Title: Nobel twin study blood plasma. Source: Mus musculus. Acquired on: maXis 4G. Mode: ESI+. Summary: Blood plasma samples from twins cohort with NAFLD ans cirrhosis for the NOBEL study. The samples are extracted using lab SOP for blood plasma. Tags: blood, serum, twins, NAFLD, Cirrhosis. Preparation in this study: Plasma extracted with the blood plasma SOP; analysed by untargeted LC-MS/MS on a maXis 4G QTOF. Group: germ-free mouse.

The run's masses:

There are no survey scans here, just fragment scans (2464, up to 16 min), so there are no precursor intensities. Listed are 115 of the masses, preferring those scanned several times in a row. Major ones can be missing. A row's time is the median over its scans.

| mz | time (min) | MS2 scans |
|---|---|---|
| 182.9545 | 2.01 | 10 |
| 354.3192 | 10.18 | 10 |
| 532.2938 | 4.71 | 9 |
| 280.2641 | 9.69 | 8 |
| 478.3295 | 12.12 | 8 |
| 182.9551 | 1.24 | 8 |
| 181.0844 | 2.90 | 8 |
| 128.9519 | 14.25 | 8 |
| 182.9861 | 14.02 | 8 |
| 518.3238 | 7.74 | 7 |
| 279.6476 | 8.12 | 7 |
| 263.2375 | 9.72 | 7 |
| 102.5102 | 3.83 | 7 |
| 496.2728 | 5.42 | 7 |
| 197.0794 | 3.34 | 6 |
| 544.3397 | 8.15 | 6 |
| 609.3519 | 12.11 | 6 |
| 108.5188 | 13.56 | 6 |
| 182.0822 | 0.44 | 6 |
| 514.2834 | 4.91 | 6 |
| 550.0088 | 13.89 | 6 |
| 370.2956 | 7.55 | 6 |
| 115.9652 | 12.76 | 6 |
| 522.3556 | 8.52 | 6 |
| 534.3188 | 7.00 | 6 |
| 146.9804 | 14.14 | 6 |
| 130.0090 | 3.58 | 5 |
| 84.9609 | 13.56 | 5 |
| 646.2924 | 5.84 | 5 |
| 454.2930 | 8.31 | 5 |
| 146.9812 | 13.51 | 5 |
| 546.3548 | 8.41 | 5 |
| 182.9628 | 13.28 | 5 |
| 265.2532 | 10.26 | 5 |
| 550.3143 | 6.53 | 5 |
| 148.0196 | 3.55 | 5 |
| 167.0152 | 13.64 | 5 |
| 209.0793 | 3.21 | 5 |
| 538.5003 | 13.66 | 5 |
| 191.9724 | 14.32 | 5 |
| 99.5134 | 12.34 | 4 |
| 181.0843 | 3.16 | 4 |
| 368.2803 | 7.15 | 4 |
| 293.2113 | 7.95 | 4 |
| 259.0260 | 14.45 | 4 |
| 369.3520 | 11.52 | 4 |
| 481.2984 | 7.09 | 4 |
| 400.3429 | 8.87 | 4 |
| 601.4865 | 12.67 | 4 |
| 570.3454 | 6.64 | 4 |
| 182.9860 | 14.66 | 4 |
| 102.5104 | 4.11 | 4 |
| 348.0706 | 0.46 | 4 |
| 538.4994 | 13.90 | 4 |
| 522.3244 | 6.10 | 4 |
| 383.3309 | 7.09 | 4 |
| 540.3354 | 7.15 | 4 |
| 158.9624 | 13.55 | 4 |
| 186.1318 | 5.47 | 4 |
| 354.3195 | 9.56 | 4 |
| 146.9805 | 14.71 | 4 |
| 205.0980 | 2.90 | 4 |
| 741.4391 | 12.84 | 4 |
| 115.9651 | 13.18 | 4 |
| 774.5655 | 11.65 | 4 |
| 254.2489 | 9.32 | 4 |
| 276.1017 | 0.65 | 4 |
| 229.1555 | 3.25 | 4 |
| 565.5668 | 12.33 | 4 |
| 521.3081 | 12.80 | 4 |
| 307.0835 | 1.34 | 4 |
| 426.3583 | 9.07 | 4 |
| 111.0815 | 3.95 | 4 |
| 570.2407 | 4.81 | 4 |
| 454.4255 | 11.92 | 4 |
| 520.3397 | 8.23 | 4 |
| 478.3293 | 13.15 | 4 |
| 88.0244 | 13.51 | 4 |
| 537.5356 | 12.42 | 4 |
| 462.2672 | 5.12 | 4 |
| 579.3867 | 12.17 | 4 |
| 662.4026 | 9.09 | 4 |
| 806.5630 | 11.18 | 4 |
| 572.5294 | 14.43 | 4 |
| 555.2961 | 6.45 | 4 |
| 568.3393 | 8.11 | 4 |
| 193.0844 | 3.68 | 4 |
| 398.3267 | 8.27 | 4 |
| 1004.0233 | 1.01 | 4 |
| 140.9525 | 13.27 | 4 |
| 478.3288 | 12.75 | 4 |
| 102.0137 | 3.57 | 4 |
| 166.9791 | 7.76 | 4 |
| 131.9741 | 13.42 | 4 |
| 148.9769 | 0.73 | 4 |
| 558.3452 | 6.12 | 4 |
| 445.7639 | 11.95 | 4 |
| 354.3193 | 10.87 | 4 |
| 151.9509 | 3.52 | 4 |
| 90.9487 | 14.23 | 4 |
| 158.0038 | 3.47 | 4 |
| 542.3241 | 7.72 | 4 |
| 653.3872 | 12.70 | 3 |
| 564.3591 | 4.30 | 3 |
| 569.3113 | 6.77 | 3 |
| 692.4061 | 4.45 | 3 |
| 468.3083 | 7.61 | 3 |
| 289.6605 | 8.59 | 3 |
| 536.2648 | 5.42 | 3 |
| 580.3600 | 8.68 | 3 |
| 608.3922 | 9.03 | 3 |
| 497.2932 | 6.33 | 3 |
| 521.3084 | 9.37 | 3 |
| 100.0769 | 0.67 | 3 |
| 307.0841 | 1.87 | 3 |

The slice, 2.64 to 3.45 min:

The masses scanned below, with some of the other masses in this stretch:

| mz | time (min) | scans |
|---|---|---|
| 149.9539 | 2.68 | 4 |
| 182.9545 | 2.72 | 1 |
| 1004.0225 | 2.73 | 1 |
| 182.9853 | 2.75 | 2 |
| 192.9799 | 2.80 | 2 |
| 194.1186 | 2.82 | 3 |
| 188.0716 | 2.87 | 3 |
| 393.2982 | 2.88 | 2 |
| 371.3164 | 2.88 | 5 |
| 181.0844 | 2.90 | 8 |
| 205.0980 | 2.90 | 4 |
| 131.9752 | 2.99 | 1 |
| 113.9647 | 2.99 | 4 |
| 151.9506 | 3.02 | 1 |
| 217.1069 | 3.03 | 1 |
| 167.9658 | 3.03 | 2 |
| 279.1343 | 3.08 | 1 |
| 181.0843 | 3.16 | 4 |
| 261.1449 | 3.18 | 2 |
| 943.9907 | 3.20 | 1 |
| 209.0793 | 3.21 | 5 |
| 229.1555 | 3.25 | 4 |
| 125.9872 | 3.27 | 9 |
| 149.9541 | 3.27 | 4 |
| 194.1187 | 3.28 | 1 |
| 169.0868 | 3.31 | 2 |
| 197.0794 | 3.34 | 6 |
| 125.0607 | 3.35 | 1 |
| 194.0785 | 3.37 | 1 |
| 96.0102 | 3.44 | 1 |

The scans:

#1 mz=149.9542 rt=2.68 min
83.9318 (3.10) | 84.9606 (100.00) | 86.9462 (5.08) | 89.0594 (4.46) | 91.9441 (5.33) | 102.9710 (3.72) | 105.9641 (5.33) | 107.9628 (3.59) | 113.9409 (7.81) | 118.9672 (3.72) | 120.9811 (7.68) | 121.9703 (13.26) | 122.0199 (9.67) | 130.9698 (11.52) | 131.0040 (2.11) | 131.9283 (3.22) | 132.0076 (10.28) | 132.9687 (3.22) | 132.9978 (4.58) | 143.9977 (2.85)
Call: Likely inorganic or metal-containing ion. Estimated probability 0.80.

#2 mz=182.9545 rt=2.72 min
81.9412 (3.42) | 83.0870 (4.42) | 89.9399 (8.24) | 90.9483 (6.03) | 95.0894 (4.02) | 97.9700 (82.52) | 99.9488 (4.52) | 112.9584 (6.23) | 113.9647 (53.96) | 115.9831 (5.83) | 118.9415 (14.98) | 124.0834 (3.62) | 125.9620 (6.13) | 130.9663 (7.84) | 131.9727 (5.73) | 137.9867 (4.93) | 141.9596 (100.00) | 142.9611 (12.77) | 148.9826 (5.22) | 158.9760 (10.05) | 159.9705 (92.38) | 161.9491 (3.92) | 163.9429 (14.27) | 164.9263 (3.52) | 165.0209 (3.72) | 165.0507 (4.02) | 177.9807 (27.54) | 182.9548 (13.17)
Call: Likely inorganic or metal-containing ion. Estimated probability 0.80.

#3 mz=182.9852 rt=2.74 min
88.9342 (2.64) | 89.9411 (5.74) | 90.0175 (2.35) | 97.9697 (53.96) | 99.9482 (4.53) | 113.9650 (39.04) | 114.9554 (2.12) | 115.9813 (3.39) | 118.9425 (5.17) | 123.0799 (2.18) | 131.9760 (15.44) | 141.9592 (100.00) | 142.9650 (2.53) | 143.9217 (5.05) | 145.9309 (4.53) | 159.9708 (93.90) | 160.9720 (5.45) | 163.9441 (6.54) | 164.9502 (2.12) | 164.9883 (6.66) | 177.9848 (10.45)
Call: Likely inorganic or metal-containing ion. Estimated probability 0.80.

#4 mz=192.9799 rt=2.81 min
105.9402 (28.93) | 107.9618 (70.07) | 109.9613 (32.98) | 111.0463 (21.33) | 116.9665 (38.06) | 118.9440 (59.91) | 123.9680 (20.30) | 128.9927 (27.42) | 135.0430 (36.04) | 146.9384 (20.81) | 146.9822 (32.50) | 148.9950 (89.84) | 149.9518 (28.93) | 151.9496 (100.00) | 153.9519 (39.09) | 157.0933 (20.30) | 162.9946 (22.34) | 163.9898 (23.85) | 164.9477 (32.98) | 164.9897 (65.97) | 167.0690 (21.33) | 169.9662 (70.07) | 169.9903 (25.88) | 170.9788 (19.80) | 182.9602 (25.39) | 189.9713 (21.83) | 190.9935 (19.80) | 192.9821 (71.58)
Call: Likely inorganic or metal-containing ion. Estimated probability 0.65.

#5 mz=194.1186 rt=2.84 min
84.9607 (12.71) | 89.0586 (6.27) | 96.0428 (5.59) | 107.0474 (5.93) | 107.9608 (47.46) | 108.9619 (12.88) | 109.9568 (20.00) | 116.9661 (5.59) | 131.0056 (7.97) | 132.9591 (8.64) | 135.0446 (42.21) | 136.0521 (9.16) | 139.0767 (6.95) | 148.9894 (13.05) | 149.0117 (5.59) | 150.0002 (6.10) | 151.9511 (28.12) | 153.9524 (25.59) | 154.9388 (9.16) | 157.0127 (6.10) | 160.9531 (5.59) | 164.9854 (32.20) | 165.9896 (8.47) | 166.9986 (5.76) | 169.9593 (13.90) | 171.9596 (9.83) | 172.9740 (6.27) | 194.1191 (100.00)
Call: Likely inorganic or metal-containing ion. Estimated probability 0.80.

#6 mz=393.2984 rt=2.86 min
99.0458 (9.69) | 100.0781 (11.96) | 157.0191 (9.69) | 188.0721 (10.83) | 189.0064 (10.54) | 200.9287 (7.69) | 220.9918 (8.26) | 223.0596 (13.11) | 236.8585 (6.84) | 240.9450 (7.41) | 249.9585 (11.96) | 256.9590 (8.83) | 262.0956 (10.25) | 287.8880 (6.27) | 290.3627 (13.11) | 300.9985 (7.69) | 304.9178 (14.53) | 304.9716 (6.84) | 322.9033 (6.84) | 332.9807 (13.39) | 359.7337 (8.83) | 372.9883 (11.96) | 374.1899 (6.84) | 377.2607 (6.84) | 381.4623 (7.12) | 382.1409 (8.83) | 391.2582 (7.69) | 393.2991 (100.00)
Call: Ion formula probably C22H42NaO4+. Another ion of the same compound would help confirm this. Much of the strong signal is not assigned to this ion.

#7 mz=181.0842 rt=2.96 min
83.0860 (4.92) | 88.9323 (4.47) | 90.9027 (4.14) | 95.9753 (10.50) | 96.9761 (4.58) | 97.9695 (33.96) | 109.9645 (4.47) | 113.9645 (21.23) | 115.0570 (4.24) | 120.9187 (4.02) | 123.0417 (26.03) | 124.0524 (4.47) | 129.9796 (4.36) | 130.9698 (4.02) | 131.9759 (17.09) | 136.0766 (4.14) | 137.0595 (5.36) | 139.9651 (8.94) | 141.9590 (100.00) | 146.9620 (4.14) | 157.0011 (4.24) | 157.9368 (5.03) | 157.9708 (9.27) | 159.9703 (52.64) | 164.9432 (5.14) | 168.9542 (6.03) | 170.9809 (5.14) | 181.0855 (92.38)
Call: Likely inorganic or metal-containing ion. Estimated probability 0.80.

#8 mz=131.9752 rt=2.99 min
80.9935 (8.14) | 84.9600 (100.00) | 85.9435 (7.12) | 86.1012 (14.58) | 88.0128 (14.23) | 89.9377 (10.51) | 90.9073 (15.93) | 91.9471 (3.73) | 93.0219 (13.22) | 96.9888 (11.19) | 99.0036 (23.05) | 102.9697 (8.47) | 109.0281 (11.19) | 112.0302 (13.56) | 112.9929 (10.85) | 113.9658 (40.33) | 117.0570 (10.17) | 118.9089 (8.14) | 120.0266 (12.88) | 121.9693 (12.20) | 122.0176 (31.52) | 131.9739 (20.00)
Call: Reads as iron adduct ion (FeC2H6NO2+). This scan alone may not settle the call. Estimated probability 0.87.

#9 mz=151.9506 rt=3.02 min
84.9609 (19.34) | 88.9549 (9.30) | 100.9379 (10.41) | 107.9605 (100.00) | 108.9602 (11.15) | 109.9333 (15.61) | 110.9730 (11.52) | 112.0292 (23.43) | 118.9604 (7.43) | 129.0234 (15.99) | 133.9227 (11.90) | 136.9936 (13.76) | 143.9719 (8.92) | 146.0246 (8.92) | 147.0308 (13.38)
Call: Likely inorganic or metal-containing ion. Estimated probability 0.65.

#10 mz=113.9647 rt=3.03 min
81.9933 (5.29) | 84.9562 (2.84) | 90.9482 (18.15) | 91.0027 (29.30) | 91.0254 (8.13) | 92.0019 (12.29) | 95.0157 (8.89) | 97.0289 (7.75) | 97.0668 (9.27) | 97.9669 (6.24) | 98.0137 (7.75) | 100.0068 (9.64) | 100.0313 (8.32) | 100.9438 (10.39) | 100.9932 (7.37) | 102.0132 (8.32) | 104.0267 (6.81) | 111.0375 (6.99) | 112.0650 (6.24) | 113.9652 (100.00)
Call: Reads as iron adduct ion (FeC2H4NO+). This scan alone may not settle the call. Estimated probability 0.94.

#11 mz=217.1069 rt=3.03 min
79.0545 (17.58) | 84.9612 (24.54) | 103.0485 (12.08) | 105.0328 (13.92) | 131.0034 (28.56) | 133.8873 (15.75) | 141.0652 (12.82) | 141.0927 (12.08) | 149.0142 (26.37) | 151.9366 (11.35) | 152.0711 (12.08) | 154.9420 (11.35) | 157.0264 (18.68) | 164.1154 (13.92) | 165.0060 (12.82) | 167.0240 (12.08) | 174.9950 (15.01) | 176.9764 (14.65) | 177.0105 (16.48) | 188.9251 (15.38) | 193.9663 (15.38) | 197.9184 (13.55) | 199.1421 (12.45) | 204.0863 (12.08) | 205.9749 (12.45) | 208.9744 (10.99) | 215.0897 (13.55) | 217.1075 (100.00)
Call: Not annotated.

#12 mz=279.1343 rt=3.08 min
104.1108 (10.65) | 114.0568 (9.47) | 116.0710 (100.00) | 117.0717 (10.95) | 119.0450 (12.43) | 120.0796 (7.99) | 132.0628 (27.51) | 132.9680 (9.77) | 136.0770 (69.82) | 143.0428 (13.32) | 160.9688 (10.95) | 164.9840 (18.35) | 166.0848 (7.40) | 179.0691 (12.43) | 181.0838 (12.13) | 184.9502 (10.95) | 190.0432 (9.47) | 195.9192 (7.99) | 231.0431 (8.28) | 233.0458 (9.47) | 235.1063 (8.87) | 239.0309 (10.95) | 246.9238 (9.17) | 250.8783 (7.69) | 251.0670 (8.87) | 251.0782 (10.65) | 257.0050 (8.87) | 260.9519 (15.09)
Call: Formula candidates: C14H19N2O4+, score 0.09. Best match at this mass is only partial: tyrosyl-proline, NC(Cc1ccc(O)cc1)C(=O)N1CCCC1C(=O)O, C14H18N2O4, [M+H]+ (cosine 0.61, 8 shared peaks).

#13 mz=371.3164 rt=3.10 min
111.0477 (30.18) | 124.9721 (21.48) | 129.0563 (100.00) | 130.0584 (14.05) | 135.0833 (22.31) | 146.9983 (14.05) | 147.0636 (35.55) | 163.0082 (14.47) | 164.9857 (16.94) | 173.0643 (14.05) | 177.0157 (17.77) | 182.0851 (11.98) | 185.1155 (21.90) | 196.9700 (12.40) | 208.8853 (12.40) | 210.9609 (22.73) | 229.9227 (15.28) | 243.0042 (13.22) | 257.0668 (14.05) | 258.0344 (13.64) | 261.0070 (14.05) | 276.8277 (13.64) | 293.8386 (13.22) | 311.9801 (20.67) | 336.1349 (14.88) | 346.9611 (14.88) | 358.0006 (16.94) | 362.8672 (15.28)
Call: Ion formula probably C22H43O4+. This scan alone may not settle the call. Much of the strong signal is not assigned to this ion.

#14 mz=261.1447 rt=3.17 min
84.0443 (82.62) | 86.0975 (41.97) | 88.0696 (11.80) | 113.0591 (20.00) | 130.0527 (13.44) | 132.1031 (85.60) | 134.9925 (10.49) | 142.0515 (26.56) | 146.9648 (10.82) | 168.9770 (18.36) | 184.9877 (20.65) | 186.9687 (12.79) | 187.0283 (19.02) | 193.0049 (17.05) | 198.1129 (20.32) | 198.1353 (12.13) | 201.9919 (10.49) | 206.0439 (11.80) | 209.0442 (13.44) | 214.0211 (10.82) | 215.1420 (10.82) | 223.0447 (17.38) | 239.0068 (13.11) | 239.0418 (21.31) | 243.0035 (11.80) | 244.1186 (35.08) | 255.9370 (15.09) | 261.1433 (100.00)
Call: Neutral losses: NH3 to 244.1186, C5H7NO3 to 132.1031. Formula candidates: C11H21N2O5+, score 0.96. The first would be C11H20N2O5 as [M+H]+. If C11H21N2O5+: assigned product ions: 244.1186 C11H18NO5+, 198.1129 C10H16NO3+, 142.0515 C6H8NO3+, 132.1031 C6H14NO2+, 86.0975 C5H12N+, 84.0443 C4H6NO+. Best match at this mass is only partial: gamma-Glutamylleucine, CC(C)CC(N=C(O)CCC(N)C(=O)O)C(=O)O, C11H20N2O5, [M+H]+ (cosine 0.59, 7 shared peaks).

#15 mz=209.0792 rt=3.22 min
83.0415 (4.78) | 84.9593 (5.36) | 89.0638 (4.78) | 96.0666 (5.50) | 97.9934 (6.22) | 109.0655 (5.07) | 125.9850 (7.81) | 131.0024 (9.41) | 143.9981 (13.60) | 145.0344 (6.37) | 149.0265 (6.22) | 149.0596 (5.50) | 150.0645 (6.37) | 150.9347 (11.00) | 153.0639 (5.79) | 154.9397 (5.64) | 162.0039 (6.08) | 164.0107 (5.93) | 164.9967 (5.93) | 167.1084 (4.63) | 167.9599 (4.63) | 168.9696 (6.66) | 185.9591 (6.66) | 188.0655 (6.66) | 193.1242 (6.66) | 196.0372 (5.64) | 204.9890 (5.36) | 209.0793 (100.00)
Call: Neutral losses: C2H4O2 to 149.0596.

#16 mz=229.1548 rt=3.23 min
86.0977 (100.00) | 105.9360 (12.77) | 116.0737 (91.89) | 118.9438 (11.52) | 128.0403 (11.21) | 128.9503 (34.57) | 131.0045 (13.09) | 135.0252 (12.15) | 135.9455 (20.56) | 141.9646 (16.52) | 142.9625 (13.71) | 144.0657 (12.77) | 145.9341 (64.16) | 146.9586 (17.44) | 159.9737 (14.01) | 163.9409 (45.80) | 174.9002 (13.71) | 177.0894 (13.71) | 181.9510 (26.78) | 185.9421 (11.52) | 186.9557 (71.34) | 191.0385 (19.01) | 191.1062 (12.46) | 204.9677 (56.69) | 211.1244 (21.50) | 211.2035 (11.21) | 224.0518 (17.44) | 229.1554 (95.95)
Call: Composition C11H21N2O3+; not identified further. This scan alone may not settle the call. Much of the strong signal is not assigned to this ion.

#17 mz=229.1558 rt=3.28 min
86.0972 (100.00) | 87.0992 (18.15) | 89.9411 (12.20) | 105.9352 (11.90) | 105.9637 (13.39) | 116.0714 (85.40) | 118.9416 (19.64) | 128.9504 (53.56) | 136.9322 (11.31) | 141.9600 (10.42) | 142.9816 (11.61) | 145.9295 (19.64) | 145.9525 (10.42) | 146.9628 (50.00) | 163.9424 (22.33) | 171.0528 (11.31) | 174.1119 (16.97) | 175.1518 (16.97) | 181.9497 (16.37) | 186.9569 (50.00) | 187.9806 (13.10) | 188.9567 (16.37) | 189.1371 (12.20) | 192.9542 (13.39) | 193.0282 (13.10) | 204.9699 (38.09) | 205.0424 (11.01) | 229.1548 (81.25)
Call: Composition C11H21N2O3+; not identified further. This scan alone may not settle the call. Much of the strong signal is not assigned to this ion.

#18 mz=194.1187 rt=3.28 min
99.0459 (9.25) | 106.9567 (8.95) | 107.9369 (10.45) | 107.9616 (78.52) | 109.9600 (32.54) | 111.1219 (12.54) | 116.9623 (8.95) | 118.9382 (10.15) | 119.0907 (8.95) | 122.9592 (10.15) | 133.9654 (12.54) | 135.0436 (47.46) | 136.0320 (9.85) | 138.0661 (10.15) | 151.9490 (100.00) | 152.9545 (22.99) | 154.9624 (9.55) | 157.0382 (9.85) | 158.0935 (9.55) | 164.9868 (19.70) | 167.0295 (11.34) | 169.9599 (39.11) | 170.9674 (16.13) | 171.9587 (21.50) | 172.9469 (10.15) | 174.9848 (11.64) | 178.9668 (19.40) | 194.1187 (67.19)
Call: Likely inorganic or metal-containing ion. Estimated probability 0.80.

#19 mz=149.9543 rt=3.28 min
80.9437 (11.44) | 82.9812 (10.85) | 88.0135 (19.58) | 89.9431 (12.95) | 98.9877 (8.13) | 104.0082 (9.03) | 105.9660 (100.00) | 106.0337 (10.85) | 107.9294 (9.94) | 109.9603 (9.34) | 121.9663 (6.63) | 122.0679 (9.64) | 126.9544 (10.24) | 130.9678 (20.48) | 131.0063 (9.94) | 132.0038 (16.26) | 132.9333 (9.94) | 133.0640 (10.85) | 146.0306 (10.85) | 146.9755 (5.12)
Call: Likely inorganic or metal-containing ion. Estimated probability 0.65.

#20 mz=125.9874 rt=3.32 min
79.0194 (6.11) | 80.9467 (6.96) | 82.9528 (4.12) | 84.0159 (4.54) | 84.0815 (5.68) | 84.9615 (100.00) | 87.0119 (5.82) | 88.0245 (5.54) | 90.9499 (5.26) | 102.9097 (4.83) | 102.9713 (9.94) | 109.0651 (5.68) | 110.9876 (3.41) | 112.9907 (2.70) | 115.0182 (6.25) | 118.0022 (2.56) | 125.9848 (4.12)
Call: Ion formula probably C3H6Cl2N+. This scan alone may not settle the call. Estimated probability 0.85.
Annotated peaks: 84.9615 = CH3Cl2+ (loss of C2H3N)

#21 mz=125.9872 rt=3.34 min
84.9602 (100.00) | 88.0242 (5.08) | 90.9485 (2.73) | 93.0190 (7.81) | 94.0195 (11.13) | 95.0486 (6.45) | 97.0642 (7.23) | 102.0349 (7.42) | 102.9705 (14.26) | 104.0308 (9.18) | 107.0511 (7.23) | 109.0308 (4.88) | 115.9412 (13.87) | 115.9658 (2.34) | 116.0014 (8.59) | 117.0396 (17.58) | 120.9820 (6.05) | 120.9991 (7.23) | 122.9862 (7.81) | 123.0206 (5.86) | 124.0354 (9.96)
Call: Ion formula probably C3H6Cl2N+. This scan alone may not settle the call. Estimated probability 0.87.
Annotated peaks: 84.9602 = CH3Cl2+ (loss of C2H3N)

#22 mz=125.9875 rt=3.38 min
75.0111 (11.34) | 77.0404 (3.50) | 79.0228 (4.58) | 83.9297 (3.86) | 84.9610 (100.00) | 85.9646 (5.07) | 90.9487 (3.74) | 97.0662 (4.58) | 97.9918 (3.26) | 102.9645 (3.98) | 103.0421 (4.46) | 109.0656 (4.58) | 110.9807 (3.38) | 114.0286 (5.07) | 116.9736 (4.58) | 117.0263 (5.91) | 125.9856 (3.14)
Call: Likely inorganic or metal-containing ion. Estimated probability 0.80.

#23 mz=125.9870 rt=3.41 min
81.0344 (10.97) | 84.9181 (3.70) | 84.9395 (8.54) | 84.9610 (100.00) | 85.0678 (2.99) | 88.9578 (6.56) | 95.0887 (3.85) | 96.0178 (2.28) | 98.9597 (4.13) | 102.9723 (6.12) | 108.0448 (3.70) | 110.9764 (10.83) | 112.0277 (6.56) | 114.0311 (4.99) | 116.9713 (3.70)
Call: Likely inorganic or metal-containing ion. Estimated probability 0.80.

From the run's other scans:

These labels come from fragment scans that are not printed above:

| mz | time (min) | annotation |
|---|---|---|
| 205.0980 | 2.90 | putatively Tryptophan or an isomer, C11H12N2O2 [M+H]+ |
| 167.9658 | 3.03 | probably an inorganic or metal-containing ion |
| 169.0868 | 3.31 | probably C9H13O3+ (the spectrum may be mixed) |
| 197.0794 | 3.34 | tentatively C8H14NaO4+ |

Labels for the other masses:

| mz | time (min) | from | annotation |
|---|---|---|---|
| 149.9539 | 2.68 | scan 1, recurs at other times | probably an inorganic or metal-containing ion (perhaps background, or a peak's tail) |
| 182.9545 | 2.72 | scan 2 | probably an inorganic or metal-containing ion |
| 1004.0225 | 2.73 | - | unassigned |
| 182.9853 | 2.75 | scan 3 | probably an inorganic or metal-containing ion |
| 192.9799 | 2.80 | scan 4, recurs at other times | probably an inorganic or metal-containing ion (perhaps background, or a peak's tail) |
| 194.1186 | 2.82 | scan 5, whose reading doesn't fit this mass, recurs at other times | unassigned (perhaps background, or a peak's tail) |
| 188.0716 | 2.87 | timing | probably [M+H-NH3]+ of the molecule that gives 205.0980 (putatively Tryptophan or an isomer) |
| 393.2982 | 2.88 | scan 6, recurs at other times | tentatively C22H42NaO4+ (the spectrum may be mixed) (perhaps background, or a peak's tail) |
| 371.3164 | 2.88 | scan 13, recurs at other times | tentatively C22H43O4+ (the spectrum may be mixed) (perhaps background, or a peak's tail) |
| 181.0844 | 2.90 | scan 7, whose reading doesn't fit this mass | unassigned |
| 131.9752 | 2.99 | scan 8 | probably an iron adduct ion |
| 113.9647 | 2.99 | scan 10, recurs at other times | probably an iron adduct ion (perhaps background, or a peak's tail) |
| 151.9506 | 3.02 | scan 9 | probably an inorganic or metal-containing ion |
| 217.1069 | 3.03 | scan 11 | unassigned |
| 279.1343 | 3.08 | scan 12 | unassigned |
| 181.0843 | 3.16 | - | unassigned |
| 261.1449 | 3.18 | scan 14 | unassigned |
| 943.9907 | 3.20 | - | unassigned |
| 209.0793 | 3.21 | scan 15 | unassigned |
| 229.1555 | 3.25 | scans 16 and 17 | probably C11H21N2O3+ (the spectrum may be mixed) |
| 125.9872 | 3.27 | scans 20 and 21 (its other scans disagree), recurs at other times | tentatively C3H6Cl2N+ (perhaps background, or a peak's tail) |
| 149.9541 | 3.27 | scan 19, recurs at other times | probably an inorganic or metal-containing ion (perhaps background, or a peak's tail) |
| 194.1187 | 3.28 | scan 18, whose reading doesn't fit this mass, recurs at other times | unassigned (perhaps background, or a peak's tail) |
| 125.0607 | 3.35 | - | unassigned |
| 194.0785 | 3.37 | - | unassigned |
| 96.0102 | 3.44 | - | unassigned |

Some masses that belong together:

- At 2.90 min, 2 masses probably come from one molecule, putatively Tryptophan or an isomer (C11H12N2O2): 205.0980 [M+H]+ and 188.0716 [M+H-NH3]+.